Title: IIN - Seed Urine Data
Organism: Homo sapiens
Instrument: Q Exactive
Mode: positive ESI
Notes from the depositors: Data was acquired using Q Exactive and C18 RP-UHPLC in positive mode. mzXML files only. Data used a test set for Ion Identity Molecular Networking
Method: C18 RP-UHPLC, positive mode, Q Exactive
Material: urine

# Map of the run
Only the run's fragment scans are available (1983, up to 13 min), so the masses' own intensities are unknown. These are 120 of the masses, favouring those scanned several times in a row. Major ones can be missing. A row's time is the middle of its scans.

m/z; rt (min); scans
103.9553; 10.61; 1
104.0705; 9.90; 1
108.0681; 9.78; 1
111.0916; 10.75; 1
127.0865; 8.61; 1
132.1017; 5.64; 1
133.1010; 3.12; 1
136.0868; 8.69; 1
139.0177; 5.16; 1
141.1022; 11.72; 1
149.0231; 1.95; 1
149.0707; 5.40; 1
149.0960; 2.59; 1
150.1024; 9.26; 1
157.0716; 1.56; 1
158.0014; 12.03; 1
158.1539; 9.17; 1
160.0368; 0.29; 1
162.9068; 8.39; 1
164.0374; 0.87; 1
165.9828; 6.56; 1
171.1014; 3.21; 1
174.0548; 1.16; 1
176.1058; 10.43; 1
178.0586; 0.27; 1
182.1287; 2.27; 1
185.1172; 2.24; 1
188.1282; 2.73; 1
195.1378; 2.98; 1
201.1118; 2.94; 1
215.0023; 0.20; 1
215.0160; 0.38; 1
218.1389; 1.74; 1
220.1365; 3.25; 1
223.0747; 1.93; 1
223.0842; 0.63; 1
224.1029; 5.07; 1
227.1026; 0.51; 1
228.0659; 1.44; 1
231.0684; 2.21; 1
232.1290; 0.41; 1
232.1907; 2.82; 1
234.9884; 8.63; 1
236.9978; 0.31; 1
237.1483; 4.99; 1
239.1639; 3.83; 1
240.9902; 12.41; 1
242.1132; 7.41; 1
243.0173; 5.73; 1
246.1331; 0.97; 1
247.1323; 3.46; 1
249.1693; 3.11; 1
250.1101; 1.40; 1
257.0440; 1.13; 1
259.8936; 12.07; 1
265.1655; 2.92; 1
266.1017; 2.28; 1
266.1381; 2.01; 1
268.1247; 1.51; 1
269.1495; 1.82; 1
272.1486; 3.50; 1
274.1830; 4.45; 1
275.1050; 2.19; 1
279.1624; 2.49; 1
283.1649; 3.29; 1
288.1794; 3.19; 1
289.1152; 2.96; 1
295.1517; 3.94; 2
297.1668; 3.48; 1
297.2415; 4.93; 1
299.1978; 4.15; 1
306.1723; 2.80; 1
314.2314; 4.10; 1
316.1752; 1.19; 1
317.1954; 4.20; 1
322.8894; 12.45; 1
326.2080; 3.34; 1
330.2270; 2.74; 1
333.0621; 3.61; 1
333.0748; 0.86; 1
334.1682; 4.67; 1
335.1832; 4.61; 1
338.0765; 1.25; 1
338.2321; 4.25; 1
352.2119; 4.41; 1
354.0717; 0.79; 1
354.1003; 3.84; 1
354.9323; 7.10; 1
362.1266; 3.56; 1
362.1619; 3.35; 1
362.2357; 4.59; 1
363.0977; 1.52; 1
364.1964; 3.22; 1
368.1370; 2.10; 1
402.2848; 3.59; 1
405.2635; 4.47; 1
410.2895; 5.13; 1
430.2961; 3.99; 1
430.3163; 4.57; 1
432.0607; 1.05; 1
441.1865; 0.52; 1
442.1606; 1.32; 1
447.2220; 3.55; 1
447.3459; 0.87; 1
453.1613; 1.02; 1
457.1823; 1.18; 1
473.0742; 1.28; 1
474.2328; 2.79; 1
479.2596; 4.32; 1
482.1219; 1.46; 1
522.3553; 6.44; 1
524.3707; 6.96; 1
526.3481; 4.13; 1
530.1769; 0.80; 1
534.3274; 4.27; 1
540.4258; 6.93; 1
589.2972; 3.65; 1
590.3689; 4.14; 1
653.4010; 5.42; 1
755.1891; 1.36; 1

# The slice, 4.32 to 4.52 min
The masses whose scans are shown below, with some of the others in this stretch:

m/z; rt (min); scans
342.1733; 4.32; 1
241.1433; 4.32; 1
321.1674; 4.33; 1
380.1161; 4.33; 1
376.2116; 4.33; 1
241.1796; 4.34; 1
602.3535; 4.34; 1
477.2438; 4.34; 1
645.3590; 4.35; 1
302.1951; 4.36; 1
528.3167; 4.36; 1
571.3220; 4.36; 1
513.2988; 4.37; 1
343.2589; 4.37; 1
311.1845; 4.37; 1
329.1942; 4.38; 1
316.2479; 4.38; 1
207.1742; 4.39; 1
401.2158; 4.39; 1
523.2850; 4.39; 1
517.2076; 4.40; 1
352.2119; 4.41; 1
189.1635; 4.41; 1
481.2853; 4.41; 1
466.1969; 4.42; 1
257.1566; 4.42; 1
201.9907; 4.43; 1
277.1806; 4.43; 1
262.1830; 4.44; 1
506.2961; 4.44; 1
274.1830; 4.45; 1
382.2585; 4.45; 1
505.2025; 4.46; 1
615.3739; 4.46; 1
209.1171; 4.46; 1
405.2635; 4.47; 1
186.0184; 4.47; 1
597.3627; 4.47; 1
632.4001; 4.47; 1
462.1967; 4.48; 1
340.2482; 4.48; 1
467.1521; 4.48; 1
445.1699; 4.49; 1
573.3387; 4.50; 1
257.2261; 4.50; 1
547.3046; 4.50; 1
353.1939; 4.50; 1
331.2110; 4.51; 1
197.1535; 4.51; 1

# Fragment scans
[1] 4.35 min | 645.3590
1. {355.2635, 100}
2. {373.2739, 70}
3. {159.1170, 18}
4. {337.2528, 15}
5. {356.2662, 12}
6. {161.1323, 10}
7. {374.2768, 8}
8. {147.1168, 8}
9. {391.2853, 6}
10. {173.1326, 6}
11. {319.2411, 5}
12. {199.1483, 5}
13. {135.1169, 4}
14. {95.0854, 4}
Small ions: 173.1326 C13H17+, 161.1323 C12H17+, 159.1170 C12H15+, 147.1168 C11H15+. Tentative formulas, best first: C31H53N2O12+, score 0.14.

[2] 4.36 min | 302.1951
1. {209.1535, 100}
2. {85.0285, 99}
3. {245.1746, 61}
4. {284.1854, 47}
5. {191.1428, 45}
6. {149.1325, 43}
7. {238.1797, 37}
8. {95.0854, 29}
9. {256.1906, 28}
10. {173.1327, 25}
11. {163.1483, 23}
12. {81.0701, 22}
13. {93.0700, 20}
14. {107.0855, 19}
Likely formula C15H27NO5 ([M+H]+, ion C15H28NO5+). Estimated probability 0.83.
Possible structures for C15H27NO5 [M+H]+ (probability): O=C(O)CCCCCCCCCCCC(=O)NCC(=O)O (in silico) (0.22); other (0.78)
Fragment ions: 81.0701 C6H9+; 85.0285 C4H5O2+; 93.0700 C7H9+; 95.0854 C7H11+; 107.0855 C8H11+; 149.1325 C11H17+; 163.1483 C12H19+; 173.1327 C13H17+; 191.1428 C13H19O+; 209.1535 C13H21O2+ (loss of C2H7NO3); 238.1797 C14H24NO2+ (loss of CH2O2 + H2O); 245.1746 C13H25O4+ (loss of C2H3NO); 256.1906 C14H26NO3+ (loss of CH2O2); 284.1854 C15H26NO4+ (loss of H2O)

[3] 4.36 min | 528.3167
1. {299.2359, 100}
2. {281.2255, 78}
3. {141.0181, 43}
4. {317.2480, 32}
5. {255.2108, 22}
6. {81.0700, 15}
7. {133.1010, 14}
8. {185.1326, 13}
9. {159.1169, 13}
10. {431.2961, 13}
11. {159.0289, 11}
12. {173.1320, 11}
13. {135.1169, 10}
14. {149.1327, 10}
Likely formula C27H42O9 ([M+NH4]+, ion C27H46NO9+). Estimated probability 0.98. Likely class: Steroids and steroid derivatives.
Fragment ions: 81.0700 C6H9+; 133.1010 C10H13+; 135.1169 C10H15+; 141.0181 C6H5O4+; 149.1327 C11H17+; 159.0289 C6H7O5+; 159.1169 C12H15+; 173.1320 C13H17+; 185.1326 C14H17+; 255.2108 C19H27+; 281.2255 C21H29+; 299.2359 C21H31O+; 317.2480 C21H33O2+

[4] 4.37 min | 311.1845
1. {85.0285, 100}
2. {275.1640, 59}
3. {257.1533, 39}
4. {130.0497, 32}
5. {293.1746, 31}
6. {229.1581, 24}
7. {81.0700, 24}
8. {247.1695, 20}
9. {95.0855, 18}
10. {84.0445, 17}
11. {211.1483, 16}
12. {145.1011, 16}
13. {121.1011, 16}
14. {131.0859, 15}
The ion is C17H27O5+. This ion alone may not settle the call. Estimated probability 0.96.
Fragment ions: 81.0700 C6H9+; 85.0285 C4H5O2+; 95.0855 C7H11+; 121.1011 C9H13+; 131.0859 C10H11+; 145.1011 C11H13+; 211.1483 C16H19+; 229.1581 C16H21O+; 247.1695 C16H23O2+ (loss of CH2O2 + H2O); 257.1533 C17H21O2+ (loss of 3 H2O); 275.1640 C17H23O3+ (loss of 2 H2O); 293.1746 C17H25O4+ (loss of H2O)

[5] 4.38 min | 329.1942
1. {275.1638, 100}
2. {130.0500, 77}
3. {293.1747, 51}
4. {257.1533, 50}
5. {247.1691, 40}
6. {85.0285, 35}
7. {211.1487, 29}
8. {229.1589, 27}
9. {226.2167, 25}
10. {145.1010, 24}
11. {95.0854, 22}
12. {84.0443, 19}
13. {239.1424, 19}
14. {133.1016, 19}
Likely formula C17H28O6 ([M+H]+, ion C17H29O6+). Estimated probability 0.76.
Fragment ions: 85.0285 C4H5O2+; 95.0854 C7H11+; 133.1016 C10H13+; 145.1010 C11H13+; 211.1487 C16H19+; 229.1589 C16H21O+; 239.1424 C17H19O+; 247.1691 C16H23O2+; 257.1533 C17H21O2+; 275.1638 C17H23O3+ (loss of 3 H2O); 293.1747 C17H25O4+ (loss of 2 H2O)

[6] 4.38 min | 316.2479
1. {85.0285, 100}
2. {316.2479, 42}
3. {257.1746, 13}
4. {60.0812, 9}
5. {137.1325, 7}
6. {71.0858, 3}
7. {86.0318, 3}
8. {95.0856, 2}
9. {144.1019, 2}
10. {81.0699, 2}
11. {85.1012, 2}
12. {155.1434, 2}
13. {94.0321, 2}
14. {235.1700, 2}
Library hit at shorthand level: CAR 10:0 | C17H33NO4 | [M+H]+. Compound class: acylcarnitine.
Fragment ions: 60.0812 C3H10N+; 71.0858 C5H11+; 81.0699 C6H9+; 85.0285 C4H5O2+; 85.1012 C6H13+; 95.0856 C7H11+; 144.1019 C7H14NO2+; 155.1434 C10H19O+; 257.1746 C14H25O4+ (loss of C3H9N); 316.2479 C17H34NO4+ precursor

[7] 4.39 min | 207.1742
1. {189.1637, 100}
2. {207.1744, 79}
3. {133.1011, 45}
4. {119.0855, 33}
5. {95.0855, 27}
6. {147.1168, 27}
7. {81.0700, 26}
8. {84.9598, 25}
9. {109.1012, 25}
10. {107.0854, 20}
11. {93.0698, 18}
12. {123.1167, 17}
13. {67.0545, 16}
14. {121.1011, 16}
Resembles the [M+H]+ spectrum of b-Caryophyllene oxide (C=C1CCC2OC2(C)CCC2C1CC2(C)C, m/z 221.1900); the precursor differs by -CH2. 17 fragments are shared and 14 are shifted. Ion C14H23O+, neutral C14H22O. Reads as one CH2 fewer (demethylated form or lower homolog). The formula is firmer than the structure.
Fragment ions: 67.0545 C5H7+; 81.0700 C6H9+; 93.0698 C7H9+; 95.0855 C7H11+; 107.0854 C8H11+; 109.1012 C8H13+ (loss of C6H10O); 119.0855 C9H11+ (loss of C5H12O); 121.1011 C9H13+ (loss of C5H10O); 123.1167 C9H15+ (loss of C5H8O); 133.1011 C10H13+ (loss of C4H10O); 147.1168 C11H15+ (loss of C3H8O); 189.1637 C14H21+ (loss of H2O); 207.1744 C14H23O+ precursor

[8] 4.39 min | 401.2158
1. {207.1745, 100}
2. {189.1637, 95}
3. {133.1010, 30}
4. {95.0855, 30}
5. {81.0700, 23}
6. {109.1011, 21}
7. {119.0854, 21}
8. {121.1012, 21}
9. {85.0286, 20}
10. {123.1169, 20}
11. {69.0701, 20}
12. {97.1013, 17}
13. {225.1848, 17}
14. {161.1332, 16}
The ion is C20H33O8+. Estimated probability 0.91.
Fragment ions: 69.0701 C5H9+; 81.0700 C6H9+; 85.0286 C4H5O2+; 95.0855 C7H11+; 97.1013 C7H13+; 109.1011 C8H13+; 119.0854 C9H11+; 121.1012 C9H13+; 123.1169 C9H15+; 133.1010 C10H13+; 161.1332 C12H17+; 189.1637 C14H21+; 207.1745 C14H23O+; 225.1848 C14H25O2+

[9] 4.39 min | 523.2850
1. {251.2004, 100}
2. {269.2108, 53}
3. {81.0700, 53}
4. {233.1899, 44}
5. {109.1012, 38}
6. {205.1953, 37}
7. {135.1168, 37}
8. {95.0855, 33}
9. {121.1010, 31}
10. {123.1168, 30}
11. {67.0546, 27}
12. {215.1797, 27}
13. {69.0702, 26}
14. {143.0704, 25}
Likely formula C23H39NO11 ([M+NH4]+, ion C23H43N2O11+). Estimated probability 0.77.
Fragment ions: 67.0546 C5H7+; 69.0702 C5H9+; 81.0700 C6H9+; 95.0855 C7H11+; 109.1012 C8H13+; 121.1010 C9H13+; 123.1168 C9H15+; 135.1168 C10H15+; 143.0704 C7H11O3+; 205.1953 C15H25+; 215.1797 C16H23+; 233.1899 C16H25O+; 251.2004 C16H27O2+; 269.2108 C16H29O3+

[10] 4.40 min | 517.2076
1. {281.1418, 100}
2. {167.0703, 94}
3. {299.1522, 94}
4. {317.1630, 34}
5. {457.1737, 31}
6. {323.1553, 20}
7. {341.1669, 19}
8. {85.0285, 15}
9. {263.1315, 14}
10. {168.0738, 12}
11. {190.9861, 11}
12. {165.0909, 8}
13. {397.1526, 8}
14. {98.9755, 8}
Small ions: 85.0285 C4H5O2+.

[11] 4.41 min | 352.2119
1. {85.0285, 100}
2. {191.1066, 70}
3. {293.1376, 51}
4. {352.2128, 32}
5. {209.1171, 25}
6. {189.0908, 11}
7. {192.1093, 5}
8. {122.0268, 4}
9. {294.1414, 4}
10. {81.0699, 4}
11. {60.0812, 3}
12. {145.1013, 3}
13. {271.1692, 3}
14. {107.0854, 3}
The ion is C19H30NO5+. Estimated probability 0.98.
Fragment ions: 85.0285 C4H5O2+; 189.0908 C12H13O2+; 191.1066 C12H15O2+; 209.1171 C12H17O3+; 293.1376 C16H21O5+ (loss of C3H9N); 352.2128 C19H30NO5+ precursor

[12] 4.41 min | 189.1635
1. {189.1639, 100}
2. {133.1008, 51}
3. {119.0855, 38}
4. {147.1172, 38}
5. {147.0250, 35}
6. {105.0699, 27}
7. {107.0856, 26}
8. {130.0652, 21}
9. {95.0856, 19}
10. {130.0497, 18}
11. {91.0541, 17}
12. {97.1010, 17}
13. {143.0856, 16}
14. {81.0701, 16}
Elutes with scan 7, and together they fit one molecule, C14H22O, as [M+H]+ there and [M+H-H2O]+ here. Without that clue: Mass differences fit C3H6 to 147.1172, C4H8 to 133.1008. Small ions: 147.1172 C11H15+, 133.1008 C10H13+, 119.0855 C9H11+, 107.0856 C8H11+, 105.0699 C8H9+, 97.1010 C7H13+, 95.0856 C7H11+, 91.0541 C7H7+, 81.0701 C6H9+. Commonly read as 91.0541 (benzyl or tropylium), though other structures fit.

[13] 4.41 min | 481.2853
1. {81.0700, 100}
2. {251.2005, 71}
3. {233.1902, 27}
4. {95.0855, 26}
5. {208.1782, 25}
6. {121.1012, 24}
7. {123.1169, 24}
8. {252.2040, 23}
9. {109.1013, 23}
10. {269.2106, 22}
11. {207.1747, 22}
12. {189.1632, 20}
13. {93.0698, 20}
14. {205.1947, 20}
Small ions: 123.1169 C9H15+, 121.1012 C9H13+, 109.1013 C8H13+, 95.0855 C7H11+, 93.0698 C7H9+, 81.0700 C6H9+.

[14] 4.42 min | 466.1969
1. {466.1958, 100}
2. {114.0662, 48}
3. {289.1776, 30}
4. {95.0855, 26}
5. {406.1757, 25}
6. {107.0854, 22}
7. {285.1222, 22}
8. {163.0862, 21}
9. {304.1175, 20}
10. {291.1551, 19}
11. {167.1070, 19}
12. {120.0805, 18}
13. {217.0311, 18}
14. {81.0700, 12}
Mass differences fit C2H4O2 to 406.1757. Tentative formulas, best first: C25H28N3O6+, score 0.85. The first would be C25H27N3O6 as [M+H]+. Under C25H28N3O6+: assigned product ions: 406.1757 C23H24N3O4+, 304.1175 C16H18NO5+, 285.1222 C16H17N2O3+, 167.1070 C10H15O2+, 163.0862 C9H11N2O+, 120.0805 C8H10N+, 114.0662 C4H8N3O+, 107.0854 C8H11+, 95.0855 C7H11+, 81.0700 C6H9+.

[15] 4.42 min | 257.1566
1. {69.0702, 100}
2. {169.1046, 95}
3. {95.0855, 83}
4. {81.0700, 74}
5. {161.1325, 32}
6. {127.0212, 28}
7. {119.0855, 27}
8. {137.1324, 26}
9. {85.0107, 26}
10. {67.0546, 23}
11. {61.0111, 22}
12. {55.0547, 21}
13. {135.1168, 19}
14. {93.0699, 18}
Best ion formula, uncertain: C14H25O2S+. Estimated probability 0.70.
Fragment ions: 55.0547 C4H7+; 61.0111 C2H5S+; 67.0546 C5H7+; 69.0702 C5H9+; 81.0700 C6H9+; 85.0107 C4H5S+; 93.0699 C7H9+; 95.0855 C7H11+; 119.0855 C9H11+; 127.0212 C6H7OS+; 135.1168 C10H15+; 137.1324 C10H17+; 161.1325 C12H17+; 169.1046 C10H17S+ (loss of C4H8O2)

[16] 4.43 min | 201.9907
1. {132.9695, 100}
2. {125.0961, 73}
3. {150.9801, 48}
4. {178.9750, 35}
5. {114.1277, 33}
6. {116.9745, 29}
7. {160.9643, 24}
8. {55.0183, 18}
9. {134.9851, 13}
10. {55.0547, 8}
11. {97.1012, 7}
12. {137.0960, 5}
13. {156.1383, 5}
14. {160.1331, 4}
Reads as inorganic or metal-containing ion. Estimated probability 0.80.

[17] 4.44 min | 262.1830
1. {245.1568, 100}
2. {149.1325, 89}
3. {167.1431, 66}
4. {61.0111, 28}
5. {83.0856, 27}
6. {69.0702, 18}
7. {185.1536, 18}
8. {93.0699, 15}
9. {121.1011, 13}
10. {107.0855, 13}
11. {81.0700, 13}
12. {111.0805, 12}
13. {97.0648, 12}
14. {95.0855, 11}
C13H28NO2S+ fits the precursor's mass; [M+H]+ of C13H27NO2S. Structure not assigned.
Fragment ions: 61.0111 C2H5S+; 69.0702 C5H9+; 81.0700 C6H9+; 83.0856 C6H11+; 93.0699 C7H9+; 95.0855 C7H11+; 97.0648 C6H9O+; 107.0855 C8H11+; 111.0805 C7H11O+; 121.1011 C9H13+; 149.1325 C11H17+; 167.1431 C11H19O+; 185.1536 C11H21O2+ (loss of C2H7NS); 245.1568 C13H25O2S+ (loss of NH3)

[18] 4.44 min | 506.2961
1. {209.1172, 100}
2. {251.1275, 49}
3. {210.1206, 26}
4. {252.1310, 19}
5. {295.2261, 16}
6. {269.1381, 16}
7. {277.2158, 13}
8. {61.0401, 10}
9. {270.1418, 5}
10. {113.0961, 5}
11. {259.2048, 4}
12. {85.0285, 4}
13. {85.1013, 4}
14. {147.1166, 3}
Likely formula C24H40O10 ([M+NH4]+, ion C24H44NO10+). A better scan would help confirm this. Estimated probability 0.79.
Fragment ions: 85.0285 C4H5O2+; 85.1013 C6H13+; 113.0961 C7H13O+; 209.1172 C12H17O3+; 251.1275 C14H19O4+; 259.2048 C18H27O+; 269.1381 C14H21O5+; 277.2158 C18H29O2+; 295.2261 C18H31O3+

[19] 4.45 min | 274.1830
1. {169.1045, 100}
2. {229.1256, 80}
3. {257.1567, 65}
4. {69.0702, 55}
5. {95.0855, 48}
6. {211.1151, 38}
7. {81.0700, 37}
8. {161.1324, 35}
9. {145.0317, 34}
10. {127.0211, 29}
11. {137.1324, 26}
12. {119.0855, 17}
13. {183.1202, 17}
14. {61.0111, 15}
The ion is C14H28NO2S+. Estimated probability 0.93.
Fragment ions: 61.0111 C2H5S+; 69.0702 C5H9+; 81.0700 C6H9+; 95.0855 C7H11+; 119.0855 C9H11+; 127.0211 C6H7OS+; 137.1324 C10H17+; 145.0317 C6H9O2S+; 161.1324 C12H17+; 169.1045 C10H17S+; 183.1202 C11H19S+ (loss of C3H9NO2); 211.1151 C12H19OS+; 229.1256 C12H21O2S+ (loss of C2H7N); 257.1567 C14H25O2S+ (loss of NH3)

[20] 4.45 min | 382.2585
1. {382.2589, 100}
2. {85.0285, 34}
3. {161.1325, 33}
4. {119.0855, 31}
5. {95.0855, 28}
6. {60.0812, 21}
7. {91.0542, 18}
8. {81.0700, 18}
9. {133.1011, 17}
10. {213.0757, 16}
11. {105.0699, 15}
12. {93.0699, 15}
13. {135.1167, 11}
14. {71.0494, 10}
CAR 14:3;O, C21H35NO5, [M+H]+; acylcarnitine by its class-specific fragments.
Fragment ions: 60.0812 C3H10N+; 71.0494 C4H7O+; 81.0700 C6H9+; 85.0285 C4H5O2+; 91.0542 C7H7+; 93.0699 C7H9+; 95.0855 C7H11+; 105.0699 C8H9+; 119.0855 C9H11+; 133.1011 C10H13+; 135.1167 C10H15+; 161.1325 C12H17+; 213.0757 C10H13O5+; 382.2589 C21H36NO5+ precursor

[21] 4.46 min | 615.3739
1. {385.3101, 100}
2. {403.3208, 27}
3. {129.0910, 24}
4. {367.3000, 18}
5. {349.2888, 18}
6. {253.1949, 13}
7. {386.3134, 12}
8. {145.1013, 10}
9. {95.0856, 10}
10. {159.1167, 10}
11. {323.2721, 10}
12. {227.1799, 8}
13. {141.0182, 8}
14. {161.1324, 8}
Likely formula C32H54O11 ([M+H]+, ion C32H55O11+). Estimated probability 0.96. Likely class: Steroids and steroid derivatives.
Fragment ions: 95.0856 C7H11+; 129.0910 C7H13O2+; 141.0182 C6H5O4+; 145.1013 C11H13+; 159.1167 C12H15+; 161.1324 C12H17+; 227.1799 C17H23+; 253.1949 C19H25+; 323.2721 C24H35+; 385.3101 C26H41O2+; 403.3208 C26H43O3+

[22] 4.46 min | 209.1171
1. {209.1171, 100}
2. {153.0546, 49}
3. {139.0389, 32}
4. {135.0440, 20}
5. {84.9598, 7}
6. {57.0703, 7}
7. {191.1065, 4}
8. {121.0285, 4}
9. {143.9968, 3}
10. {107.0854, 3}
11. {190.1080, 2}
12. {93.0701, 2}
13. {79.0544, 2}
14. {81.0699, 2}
The ion is C12H17O3+. Estimated probability 1.00.
Fragment ions: 57.0703 C4H9+; 79.0544 C6H7+; 93.0701 C7H9+; 107.0854 C8H11+; 121.0285 C7H5O2+ (loss of C5H12O); 135.0440 C8H7O2+ (loss of C4H10O); 139.0389 C7H7O3+ (loss of C5H10); 153.0546 C8H9O3+ (loss of C4H8); 191.1065 C12H15O2+ (loss of H2O); 209.1171 C12H17O3+ precursor

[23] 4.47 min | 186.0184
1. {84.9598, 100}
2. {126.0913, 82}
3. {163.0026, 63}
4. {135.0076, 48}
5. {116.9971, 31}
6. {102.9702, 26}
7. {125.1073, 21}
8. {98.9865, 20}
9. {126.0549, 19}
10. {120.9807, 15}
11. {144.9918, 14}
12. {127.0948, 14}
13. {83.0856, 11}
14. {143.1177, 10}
Not annotated.

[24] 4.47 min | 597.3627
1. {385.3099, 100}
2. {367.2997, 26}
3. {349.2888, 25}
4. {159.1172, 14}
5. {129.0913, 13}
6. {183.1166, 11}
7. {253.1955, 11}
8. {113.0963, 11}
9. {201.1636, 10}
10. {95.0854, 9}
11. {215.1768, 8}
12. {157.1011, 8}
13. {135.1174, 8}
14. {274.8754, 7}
Comes out with scan 21, and together they fit one molecule, C32H54O11, as [M+H]+ there and [M+H-H2O]+ here. The ion is then C32H53O10+.
Possible structures for C32H54O11 [M+H-H2O]+ (probability): CC(CCC(CCO)OC1OC(C(=O)O)C(O)C(O)C1O)C1CCC2C3C(O)CC4CC(O)CCC4(C)C3CC(O)C12C (in silico) (0.12); other (0.88)
Fragment ions: 95.0854 C7H11+; 113.0963 C7H13O+; 129.0913 C7H13O2+; 135.1174 C10H15+; 157.1011 C12H13+; 159.1172 C12H15+; 183.1166 C14H15+; 201.1636 C15H21+; 253.1955 C19H25+; 367.2997 C26H39O+; 385.3099 C26H41O2+

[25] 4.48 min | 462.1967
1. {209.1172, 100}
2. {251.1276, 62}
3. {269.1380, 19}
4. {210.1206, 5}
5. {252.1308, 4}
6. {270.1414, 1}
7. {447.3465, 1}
Likely formula C20H28O11 ([M+NH4]+, ion C20H32NO11+). Estimated probability 0.99.
Fragment ions: 209.1172 C12H17O3+; 251.1276 C14H19O4+; 269.1380 C14H21O5+

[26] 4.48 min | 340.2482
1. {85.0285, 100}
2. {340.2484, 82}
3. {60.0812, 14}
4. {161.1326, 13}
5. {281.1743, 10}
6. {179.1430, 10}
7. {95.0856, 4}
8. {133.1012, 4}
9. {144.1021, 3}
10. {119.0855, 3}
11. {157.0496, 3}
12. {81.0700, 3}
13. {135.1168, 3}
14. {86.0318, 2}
[M+H]+ of CAR 12:2, C19H33NO4 (rule-based lipid annotation).
Fragment ions: 60.0812 C3H10N+; 85.0285 C4H5O2+; 161.1326 C12H17+; 179.1430 C12H19O+; 281.1743 C16H25O4+ (loss of C3H9N); 340.2484 C19H34NO4+ precursor

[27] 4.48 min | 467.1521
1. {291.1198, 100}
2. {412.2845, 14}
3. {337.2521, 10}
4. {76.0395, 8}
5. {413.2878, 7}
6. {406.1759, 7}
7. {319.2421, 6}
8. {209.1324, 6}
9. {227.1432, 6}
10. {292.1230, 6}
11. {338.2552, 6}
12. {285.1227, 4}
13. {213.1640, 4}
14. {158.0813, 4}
Comes out with scan 25, and the two masses fit one molecule, C20H28O11, as [M+NH4]+ there and [M+Na]+ here. The ion is then C20H28NaO11+.
Possible structures for C20H28O11 [M+Na]+ (probability): CC12CCC(C(=O)OC3OC(C(=O)O)C(O)C(O)C3O)C(CCC(=O)O)C1CCC2=O (0.24); other (0.76)
Fragment ions: 209.1324 C16H17+; 227.1432 C16H19O+; 291.1198 C14H20NaO5+

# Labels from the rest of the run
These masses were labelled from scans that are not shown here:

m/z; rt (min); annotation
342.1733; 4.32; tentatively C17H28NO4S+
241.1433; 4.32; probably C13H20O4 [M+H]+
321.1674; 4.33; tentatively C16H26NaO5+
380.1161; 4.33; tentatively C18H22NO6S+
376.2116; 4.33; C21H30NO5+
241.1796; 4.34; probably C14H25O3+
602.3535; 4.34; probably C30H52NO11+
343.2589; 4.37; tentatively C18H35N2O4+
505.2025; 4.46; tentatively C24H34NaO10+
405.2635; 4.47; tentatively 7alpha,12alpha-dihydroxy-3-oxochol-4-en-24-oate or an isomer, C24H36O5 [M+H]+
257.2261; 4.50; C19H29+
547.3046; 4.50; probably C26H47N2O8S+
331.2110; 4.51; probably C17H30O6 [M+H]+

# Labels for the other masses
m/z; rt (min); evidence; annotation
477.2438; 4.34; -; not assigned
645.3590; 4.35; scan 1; not assigned
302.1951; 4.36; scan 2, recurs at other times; probably C15H27NO5 [M+H]+ (perhaps background, or a peak's tail)
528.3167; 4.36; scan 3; probably C27H42O9 [M+NH4]+
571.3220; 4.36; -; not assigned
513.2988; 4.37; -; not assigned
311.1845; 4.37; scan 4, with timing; probably [M+H-H2O]+ of the molecule that gives 329.1942 (C17H28O6)
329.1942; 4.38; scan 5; probably C17H28O6 [M+H]+
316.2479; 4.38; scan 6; putatively CAR 10:0, C17H33NO4 [M+H]+
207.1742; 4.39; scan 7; probably C14H22O [M+H]+
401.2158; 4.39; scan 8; C20H33O8+
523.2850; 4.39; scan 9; probably C23H39NO11 [M+NH4]+
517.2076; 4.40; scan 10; not assigned
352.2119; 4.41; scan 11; C19H30NO5+
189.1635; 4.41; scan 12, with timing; probably [M+H-H2O]+ of the molecule that gives 207.1742 (C14H22O)
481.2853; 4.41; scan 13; not assigned
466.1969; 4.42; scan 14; not assigned
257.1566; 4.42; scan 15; tentatively C14H25O2S+
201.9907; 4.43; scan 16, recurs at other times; probably an inorganic or metal-containing ion (perhaps background, or a peak's tail)
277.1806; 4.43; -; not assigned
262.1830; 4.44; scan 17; probably C13H27NO2S [M+H]+
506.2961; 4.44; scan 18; probably C24H40O10 [M+NH4]+
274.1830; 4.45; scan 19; C14H28NO2S+
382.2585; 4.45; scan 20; CAR 14:3;O, C21H35NO5 [M+H]+
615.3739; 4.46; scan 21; probably C32H54O11 [M+H]+
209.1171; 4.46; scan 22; C12H17O3+
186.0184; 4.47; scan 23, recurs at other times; not assigned (perhaps background, or a peak's tail)
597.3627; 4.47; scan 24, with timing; probably [M+H-H2O]+ of the molecule that gives 615.3739 (C32H54O11)
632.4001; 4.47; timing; probably [M+NH4]+ of the molecule that gives 615.3739 (C32H54O11)
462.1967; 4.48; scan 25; probably C20H28O11 [M+NH4]+
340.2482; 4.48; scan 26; CAR 12:2, C19H33NO4 [M+H]+
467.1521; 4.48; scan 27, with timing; probably [M+Na]+ of the molecule that gives 462.1967 (C20H28O11)
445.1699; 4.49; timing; probably [M+H]+ of the molecule that gives 462.1967 (C20H28O11)
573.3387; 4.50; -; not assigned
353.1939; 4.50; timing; probably [M+Na]+ of the molecule that gives 331.2110 (C17H30O6)
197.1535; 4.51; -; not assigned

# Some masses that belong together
- At 4.38 min, 2 masses probably come from one molecule, C17H28O6: 329.1942 [M+H]+ and 311.1845 [M+H-H2O]+.
- At 4.39 min, 2 masses probably come from one molecule, C14H22O: 207.1742 [M+H]+ and 189.1635 [M+H-H2O]+.
- At 4.46 min, 3 masses probably come from one molecule, C32H54O11: 615.3739 [M+H]+, 632.4001 [M+NH4]+ and 597.3627 [M+H-H2O]+.
- At 4.48 min, 3 masses probably come from one molecule, C20H28O11: 462.1967 [M+NH4]+, 445.1699 [M+H]+ and 467.1521 [M+Na]+.
- At 4.51 min, 2 masses probably come from one molecule, C17H30O6: 331.2110 [M+H]+ and 353.1939 [M+Na]+.